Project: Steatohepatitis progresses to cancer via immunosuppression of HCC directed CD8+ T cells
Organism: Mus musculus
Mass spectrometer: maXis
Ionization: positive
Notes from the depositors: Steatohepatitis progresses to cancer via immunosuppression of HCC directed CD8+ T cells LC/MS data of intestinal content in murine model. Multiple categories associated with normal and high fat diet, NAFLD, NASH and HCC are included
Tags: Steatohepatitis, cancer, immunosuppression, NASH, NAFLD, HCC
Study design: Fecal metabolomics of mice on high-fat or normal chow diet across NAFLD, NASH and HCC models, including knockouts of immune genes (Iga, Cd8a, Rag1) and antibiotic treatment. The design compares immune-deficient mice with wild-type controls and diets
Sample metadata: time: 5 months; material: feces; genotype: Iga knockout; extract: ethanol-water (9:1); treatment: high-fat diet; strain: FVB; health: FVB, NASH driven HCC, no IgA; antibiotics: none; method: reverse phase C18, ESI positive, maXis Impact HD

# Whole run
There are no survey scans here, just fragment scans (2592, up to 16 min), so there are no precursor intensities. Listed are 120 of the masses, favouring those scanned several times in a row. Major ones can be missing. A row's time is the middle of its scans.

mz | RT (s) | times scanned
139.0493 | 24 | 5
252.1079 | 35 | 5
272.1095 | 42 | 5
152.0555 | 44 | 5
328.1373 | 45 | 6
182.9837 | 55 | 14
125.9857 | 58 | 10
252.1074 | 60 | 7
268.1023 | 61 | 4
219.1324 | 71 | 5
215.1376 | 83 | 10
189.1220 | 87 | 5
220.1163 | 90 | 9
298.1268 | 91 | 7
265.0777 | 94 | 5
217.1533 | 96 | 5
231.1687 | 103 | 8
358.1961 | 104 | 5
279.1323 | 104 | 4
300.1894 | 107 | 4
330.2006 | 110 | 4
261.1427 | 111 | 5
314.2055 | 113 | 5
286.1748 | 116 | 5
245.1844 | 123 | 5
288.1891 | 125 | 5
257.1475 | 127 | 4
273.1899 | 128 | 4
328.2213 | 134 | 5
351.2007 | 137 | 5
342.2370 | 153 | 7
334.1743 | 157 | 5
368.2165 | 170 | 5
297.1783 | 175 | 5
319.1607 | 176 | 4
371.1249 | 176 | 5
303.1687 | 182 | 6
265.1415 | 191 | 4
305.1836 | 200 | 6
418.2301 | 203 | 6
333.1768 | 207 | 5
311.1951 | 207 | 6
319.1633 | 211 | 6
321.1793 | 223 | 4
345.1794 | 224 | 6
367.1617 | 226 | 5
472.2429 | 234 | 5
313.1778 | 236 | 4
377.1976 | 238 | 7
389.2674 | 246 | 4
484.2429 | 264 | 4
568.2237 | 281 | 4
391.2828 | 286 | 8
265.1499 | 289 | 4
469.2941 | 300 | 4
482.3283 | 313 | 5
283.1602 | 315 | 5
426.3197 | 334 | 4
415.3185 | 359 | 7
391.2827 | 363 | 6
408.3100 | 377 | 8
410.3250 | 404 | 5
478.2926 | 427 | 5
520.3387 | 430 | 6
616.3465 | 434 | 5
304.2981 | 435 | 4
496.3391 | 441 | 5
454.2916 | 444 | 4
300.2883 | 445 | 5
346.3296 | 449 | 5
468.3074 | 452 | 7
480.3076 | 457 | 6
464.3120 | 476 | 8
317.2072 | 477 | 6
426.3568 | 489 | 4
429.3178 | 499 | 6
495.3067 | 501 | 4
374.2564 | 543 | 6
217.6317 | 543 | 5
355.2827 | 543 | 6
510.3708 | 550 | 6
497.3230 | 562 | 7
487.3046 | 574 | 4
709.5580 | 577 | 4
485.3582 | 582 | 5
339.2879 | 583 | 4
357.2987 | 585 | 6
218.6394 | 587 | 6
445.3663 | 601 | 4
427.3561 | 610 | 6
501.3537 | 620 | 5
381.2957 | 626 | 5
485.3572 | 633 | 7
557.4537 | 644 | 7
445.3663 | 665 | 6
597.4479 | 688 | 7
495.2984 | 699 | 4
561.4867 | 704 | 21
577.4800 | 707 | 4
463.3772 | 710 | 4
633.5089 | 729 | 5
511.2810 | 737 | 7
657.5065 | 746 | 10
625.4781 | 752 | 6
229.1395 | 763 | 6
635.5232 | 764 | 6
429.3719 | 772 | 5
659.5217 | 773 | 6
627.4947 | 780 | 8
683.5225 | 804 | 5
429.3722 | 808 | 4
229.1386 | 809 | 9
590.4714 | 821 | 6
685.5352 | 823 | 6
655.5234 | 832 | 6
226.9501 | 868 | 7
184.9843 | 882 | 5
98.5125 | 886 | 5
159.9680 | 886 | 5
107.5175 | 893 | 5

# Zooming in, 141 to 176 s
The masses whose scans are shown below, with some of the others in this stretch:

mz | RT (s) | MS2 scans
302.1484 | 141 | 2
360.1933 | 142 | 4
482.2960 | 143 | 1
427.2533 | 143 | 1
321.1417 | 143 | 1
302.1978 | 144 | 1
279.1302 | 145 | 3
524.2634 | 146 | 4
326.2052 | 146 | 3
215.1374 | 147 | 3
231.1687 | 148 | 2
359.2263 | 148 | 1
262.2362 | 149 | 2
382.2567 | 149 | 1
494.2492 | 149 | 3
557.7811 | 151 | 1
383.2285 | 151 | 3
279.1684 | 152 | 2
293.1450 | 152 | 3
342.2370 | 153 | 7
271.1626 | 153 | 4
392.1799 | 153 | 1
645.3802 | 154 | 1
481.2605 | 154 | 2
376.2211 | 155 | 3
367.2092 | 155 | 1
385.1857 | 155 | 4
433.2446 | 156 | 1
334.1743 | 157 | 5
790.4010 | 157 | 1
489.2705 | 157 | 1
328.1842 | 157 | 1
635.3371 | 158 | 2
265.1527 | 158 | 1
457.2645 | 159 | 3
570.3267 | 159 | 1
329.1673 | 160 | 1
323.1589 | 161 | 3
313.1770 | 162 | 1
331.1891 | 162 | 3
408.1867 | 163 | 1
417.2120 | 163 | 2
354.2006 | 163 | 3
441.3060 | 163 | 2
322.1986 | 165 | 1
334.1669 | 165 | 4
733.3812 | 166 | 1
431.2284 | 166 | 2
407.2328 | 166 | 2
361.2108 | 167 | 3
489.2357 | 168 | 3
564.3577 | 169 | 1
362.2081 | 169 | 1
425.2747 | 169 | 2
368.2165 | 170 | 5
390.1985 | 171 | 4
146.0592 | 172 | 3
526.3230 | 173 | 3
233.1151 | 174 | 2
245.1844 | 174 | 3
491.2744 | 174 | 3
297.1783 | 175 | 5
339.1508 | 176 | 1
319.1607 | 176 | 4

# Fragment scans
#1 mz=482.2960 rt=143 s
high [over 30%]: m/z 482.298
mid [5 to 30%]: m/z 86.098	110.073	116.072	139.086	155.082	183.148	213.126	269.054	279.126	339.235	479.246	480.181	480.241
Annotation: Ion C23H40N5O6+, likely [M+H]+ of C23H39N5O6; structure open. Confidence 0.89. Likely class: Polypeptides. A better scan would help confirm this.

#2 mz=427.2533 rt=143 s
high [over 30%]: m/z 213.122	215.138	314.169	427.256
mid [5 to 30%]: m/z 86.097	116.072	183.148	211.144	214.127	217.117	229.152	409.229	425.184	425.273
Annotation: Best ion formula, uncertain: C20H35N4O6+. This spectrum alone may not be enough to confirm it. Confidence 0.61.

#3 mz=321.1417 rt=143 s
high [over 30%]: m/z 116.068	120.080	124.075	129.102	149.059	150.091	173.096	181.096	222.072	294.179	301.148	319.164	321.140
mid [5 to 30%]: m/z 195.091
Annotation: No confident formula. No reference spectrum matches.

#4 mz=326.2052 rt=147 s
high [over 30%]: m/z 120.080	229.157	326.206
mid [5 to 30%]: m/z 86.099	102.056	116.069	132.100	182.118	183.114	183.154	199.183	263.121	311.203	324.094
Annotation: Ion C16H28N3O4+, likely [M+H]+ of C16H27N3O4; structure open. Confidence 0.89. Likely class: Polypeptides. A better scan would help confirm this.
Structure candidates for C16H27N3O4 [M+H]+, most likely first:
- 0.13 Pro-Pro-Ile, CCC(C)C(NC(=O)C1CCCN1C(=O)C1CCCN1)C(=O)O
- 0.03 Pro-Pro-Leu, CC(C)CC(NC(=O)C1CCCN1C(=O)C1CCCN1)C(=O)O
- 0.84 something else

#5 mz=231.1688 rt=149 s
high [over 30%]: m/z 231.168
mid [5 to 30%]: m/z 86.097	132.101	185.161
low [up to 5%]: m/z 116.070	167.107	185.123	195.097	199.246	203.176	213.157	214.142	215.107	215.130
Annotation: Mass differences fit NH3 to 214.142. Best ion formula, uncertain: C11H23N2O3+. Confidence 0.59. Likely class: Carboxylic acids and derivatives.
Structure candidates for C11H22N2O3 [M+H]+, most likely first:
- 0.06 2-(5-aminopentanoylamino)-4-methylpentanoic acid, CC(C)CC(NC(=O)CCCCN)C(=O)O
- 0.04 Valylleucine, CC(C)CC(NC(=O)C(N)C(C)C)C(=O)O
- 0.90 something else

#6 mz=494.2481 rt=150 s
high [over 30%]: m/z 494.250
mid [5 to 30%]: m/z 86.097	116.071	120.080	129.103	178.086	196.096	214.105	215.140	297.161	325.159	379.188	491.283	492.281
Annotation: Fragments with one fitting formula: 116.071 C5H10NO2+, 86.097 C5H12N+. No confident formula. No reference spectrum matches.

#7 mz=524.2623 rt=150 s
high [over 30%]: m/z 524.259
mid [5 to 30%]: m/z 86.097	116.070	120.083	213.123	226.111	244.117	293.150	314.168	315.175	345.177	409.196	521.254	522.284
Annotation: Fragments with one fitting formula: 116.070 C5H10NO2+, 86.097 C5H12N+. No confident formula. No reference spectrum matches.

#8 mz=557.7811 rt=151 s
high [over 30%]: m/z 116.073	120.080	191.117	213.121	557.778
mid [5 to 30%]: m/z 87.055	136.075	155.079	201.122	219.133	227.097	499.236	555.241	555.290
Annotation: Fragments with one fitting formula: 87.055 C3H7N2O+. No confident formula. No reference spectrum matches.

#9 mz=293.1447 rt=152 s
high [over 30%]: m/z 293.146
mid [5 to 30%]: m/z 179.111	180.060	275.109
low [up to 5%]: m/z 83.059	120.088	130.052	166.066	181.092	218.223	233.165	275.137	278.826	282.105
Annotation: Best ion formula, uncertain: C13H22N2NaO4+. This ion alone may not settle the call.

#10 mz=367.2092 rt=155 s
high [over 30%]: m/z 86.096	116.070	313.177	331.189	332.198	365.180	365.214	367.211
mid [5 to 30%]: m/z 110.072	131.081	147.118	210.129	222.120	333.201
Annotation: Mass differences fit 2 H2O to 331.189, 3 H2O to 313.177. Fragments with one fitting formula: 116.070 C5H10NO2+, 86.096 C5H12N+. No confident formula. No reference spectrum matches.

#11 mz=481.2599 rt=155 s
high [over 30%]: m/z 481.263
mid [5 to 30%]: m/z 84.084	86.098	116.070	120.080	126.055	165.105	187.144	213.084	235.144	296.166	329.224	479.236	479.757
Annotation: Best ion formula, uncertain: C21H38N4NaO7+. This ion alone may not settle the call. Confidence 0.50.

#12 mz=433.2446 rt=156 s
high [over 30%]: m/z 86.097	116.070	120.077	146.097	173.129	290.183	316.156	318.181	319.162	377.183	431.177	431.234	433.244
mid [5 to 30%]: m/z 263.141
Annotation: Mass differences fit C4H8 to 377.183. Fragments with one fitting formula: 116.070 C5H10NO2+, 86.097 C5H12N+. No confident formula. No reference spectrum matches.

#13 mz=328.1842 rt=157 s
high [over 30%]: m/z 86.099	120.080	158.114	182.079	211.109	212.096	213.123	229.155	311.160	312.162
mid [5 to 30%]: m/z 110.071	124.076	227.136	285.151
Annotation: Formula candidates: C15H26N3O5+ 0.17. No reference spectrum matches.

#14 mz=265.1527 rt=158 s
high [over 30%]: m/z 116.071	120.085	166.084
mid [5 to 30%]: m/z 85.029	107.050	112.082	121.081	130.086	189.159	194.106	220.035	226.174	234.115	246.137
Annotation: Fragments with one fitting formula: 116.071 C5H10NO2+, 85.029 C4H5O2+. No confident formula. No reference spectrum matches.

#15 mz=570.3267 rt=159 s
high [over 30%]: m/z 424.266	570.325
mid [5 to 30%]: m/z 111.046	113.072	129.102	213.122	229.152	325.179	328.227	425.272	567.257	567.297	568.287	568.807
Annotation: Mass differences fit C6H10O4 to 424.266. Fragments with one fitting formula: 113.072 C5H9N2O+. No confident formula. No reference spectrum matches.

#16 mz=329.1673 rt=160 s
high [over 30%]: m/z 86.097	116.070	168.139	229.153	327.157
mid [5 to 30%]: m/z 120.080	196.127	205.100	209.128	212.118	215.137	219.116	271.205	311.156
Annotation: Mass differences fit H2O to 311.156. Best ion formula, uncertain: C15H25N2O6+. A better scan would help confirm this. Confidence 0.73.

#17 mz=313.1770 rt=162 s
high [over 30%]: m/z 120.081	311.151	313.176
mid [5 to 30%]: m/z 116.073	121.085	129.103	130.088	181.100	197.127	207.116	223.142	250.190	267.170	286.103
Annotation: Mass differences fit CH2O2 to 267.170. Fragments with one fitting formula: 120.081 C8H10N+. No confident formula. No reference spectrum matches.

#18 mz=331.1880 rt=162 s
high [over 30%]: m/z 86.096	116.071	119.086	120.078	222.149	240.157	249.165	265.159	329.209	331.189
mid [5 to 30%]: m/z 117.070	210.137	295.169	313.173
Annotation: Fragments with one fitting formula: 117.070 C9H9+, 116.071 C5H10NO2+, 86.096 C5H12N+. No confident formula. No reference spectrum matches.

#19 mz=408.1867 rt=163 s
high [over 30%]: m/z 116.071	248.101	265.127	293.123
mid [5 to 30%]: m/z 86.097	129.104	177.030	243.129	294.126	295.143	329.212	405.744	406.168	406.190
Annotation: Fragments with one fitting formula: 116.071 C5H10NO2+, 86.097 C5H12N+. No confident formula. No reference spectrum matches.

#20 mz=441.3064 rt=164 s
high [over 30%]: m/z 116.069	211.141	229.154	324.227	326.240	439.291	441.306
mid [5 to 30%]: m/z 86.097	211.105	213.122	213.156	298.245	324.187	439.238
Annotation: Fragment formulas: 326.240 C17H32N3O3+, 324.227 C17H30N3O3+, 229.154 C11H21N2O3+. Ion C22H41N4O5+, likely [M+H]+ of C22H40N4O5; structure open. Confidence 0.93.

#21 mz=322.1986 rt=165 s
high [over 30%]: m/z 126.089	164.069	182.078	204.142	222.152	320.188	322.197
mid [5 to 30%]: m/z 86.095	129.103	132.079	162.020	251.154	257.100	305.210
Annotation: Best ion formula, uncertain: C18H28NO4+. A better scan would help confirm this. Some main peaks are unassigned, so the spectrum may be mixed.

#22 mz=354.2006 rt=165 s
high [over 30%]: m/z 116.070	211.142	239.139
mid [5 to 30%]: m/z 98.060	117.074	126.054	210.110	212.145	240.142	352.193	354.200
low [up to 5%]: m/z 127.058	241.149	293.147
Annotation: Peaks explained: 239.139 C12H19N2O3+, 211.142 C11H19N2O2+, 116.070 C5H10NO2+. Ion C17H28N3O5+, likely [M+H]+ of C17H27N3O5; structure open. Confidence 0.95. Likely class: Carboxylic acids and derivatives.
Structure candidates for C17H27N3O5 [M+H]+, most likely first:
- 0.12 CCC(C)C(NC(=O)C1CCCN1C=O)C(=O)N1CCCC1C(=O)O (in silico)
- 0.06 CC(C)CC(NC(=O)C1CCCN1C=O)C(=O)N1CCCC1C(=O)O (in silico)
- 0.82 something else

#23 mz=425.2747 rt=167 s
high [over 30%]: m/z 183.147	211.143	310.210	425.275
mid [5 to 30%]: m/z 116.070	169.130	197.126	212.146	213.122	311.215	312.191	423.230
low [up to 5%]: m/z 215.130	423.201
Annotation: Fragment formulas: 310.210 C16H28N3O3+, 211.143 C11H19N2O2+. Ion C21H37N4O5+, likely [M+H]+ of C21H36N4O5; structure open. Confidence 0.97.
Structure candidates for C21H36N4O5 [M+H]+, most likely first:
- 0.07 CC(C)CC(N)C(=O)N1CCCC1C(=O)NC(C(=O)N1CCCC1C(=O)O)C(C)C (in silico)
- 0.05 CCC(C)C(N)C(=O)N1CCCC1C(=O)NC(C(=O)N1CCCC1C(=O)O)C(C)C (in silico)
- 0.88 something else

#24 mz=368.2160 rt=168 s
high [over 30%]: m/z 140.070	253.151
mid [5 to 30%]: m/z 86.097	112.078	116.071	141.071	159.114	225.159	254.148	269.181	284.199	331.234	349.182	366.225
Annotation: Best ion formula, uncertain: C18H30N3O5+. A better scan would help confirm this. Confidence 0.76.

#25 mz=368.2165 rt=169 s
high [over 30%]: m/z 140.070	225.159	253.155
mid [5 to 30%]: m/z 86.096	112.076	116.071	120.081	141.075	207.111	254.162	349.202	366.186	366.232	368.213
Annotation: Fragment formulas: 253.155 C13H21N2O3+, 225.159 C12H21N2O2+, 140.070 C7H10NO2+, 112.076 C6H10NO+. Ion C18H30N3O5+, likely [M+H]+ of C18H29N3O5; structure open. Confidence 0.94. Likely class: Polypeptides.
Structure candidates for C18H29N3O5 [M+H]+, most likely first:
- 0.09 CCC(C)C(NC(=O)C1CCCN1C(C)=O)C(=O)N1CCCC1C(=O)O (in silico)
- 0.08 CC(=O)N1CCCC1C(=O)NC(CC(C)C)C(=O)N1CCCC1C(=O)O (in silico)
- 0.83 something else

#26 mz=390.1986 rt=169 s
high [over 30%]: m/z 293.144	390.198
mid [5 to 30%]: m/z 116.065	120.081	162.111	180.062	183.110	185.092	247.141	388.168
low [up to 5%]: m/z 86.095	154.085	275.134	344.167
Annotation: Appears at about the same time as scan 25, and together they fit one molecule, C18H29N3O5, as [M+H]+ there and [M+Na]+ here. So this ion is probably C18H29N3NaO5+.

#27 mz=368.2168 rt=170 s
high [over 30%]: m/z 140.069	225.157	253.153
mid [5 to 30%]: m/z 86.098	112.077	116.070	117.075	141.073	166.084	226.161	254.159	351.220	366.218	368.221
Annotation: Assigned product ions: 253.153 C13H21N2O3+, 225.157 C12H21N2O2+, 166.084 C9H12NO2+, 140.069 C7H10NO2+, 116.070 C5H10NO2+, 112.077 C6H10NO+. Ion C18H30N3O5+, likely [M+H]+ of C18H29N3O5; structure open. Confidence 0.95. Likely class: Polypeptides.
Structure candidates for C18H29N3O5 [M+H]+, most likely first:
- 0.09 CCC(C)C(NC(=O)C1CCCN1C(C)=O)C(=O)N1CCCC1C(=O)O (in silico)
- 0.08 CC(=O)N1CCCC1C(=O)NC(CC(C)C)C(=O)N1CCCC1C(=O)O (in silico)
- 0.83 something else

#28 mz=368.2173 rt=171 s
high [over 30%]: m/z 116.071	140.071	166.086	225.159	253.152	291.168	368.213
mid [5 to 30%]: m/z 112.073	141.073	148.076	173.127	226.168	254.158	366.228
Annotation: Fragments: 291.168 C16H23N2O3+, 166.086 C9H12NO2+, 140.071 C7H10NO2+. Ion C18H30N3O5+, likely [M+H]+ of C18H29N3O5; structure open. Confidence 0.92. Likely class: Polypeptides.
Structure candidates for C18H29N3O5 [M+H]+, most likely first:
- 0.09 CCC(C)C(NC(=O)C1CCCN1C(C)=O)C(=O)N1CCCC1C(=O)O (in silico)
- 0.05 CC(=O)N1CCCC1C(=O)NC(CC(C)C)C(=O)N1CCCC1C(=O)O (in silico)
- 0.86 something else

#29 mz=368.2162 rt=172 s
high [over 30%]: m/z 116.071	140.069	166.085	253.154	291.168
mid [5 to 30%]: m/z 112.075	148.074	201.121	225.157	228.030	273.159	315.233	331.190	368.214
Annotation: Peaks explained: 291.168 C16H23N2O3+, 253.154 C13H21N2O3+, 166.085 C9H12NO2+, 140.069 C7H10NO2+, 116.071 C5H10NO2+, 112.075 C6H10NO+. Ion C18H30N3O5+, likely [M+H]+ of C18H29N3O5; structure open. Confidence 0.91. Likely class: Polypeptides.
Structure candidates for C18H29N3O5 [M+H]+, most likely first:
- 0.09 CCC(C)C(NC(=O)C1CCCN1C(C)=O)C(=O)N1CCCC1C(=O)O (in silico)
- 0.05 CC(=O)N1CCCC1C(=O)NC(CC(C)C)C(=O)N1CCCC1C(=O)O (in silico)
- 0.86 something else

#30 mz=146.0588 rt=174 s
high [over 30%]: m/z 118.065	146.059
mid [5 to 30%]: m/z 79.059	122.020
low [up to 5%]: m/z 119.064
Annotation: Ion formula C9H8NO+; adduct and structure open. Confidence 0.92.

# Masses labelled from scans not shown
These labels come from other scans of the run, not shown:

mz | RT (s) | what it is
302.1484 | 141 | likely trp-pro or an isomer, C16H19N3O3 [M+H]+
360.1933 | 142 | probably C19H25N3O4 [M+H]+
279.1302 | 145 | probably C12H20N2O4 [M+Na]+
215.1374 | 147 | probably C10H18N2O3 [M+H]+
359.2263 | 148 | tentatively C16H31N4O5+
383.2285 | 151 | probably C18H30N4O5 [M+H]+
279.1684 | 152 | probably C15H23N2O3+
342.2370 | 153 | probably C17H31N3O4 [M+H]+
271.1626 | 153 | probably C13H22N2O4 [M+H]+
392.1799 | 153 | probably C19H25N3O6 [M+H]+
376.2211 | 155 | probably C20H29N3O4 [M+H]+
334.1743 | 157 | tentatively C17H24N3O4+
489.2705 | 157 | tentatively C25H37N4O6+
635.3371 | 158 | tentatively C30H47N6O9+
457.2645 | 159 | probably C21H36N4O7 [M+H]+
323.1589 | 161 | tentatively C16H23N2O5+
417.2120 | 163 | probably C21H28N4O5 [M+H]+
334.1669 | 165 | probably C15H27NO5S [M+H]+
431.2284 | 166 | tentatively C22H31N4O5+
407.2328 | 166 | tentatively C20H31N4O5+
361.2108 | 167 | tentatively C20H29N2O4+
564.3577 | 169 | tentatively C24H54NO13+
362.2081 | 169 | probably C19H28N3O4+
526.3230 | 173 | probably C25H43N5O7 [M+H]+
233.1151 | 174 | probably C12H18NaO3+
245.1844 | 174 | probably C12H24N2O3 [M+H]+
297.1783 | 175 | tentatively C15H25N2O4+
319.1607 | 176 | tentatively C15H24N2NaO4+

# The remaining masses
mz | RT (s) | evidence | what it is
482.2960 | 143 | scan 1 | probably C23H39N5O6 [M+H]+
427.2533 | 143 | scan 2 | tentatively C20H35N4O6+
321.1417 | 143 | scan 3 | not assigned
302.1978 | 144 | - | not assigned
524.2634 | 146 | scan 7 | not assigned
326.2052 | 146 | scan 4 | probably C16H27N3O4 [M+H]+
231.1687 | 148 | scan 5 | tentatively C11H23N2O3+
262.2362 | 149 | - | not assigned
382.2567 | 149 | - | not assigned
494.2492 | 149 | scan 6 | not assigned
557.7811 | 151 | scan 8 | not assigned
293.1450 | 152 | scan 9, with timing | probably [M+Na]+ of the molecule that gives 271.1626 (C13H22N2O4)
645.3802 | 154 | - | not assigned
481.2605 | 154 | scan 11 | tentatively C21H38N4NaO7+
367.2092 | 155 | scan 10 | not assigned
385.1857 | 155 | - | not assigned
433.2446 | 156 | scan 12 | not assigned
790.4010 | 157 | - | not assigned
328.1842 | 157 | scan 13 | not assigned
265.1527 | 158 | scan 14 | not assigned
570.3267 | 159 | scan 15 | not assigned
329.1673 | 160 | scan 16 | tentatively C15H25N2O6+
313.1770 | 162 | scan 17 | not assigned
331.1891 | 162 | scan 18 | not assigned
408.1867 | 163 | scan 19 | not assigned
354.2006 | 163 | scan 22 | probably C17H27N3O5 [M+H]+
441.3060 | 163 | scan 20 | probably C22H40N4O5 [M+H]+
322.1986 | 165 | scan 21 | tentatively C18H28NO4+ (the spectrum may be mixed)
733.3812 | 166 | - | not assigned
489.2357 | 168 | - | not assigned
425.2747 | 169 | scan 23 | probably C21H36N4O5 [M+H]+
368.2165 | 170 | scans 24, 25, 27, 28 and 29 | probably C18H29N3O5 [M+H]+
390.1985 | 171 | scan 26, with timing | probably [M+Na]+ of the molecule that gives 368.2165 (C18H29N3O5)
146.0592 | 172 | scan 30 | C9H8NO+
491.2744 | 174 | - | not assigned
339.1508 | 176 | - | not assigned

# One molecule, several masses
- At 153 s, 2 masses probably come from one molecule, C13H22N2O4: 271.1626 [M+H]+ and 293.1450 [M+Na]+.
- At 170 s, 2 masses probably come from one molecule, C18H29N3O5: 368.2165 [M+H]+ and 390.1985 [M+Na]+.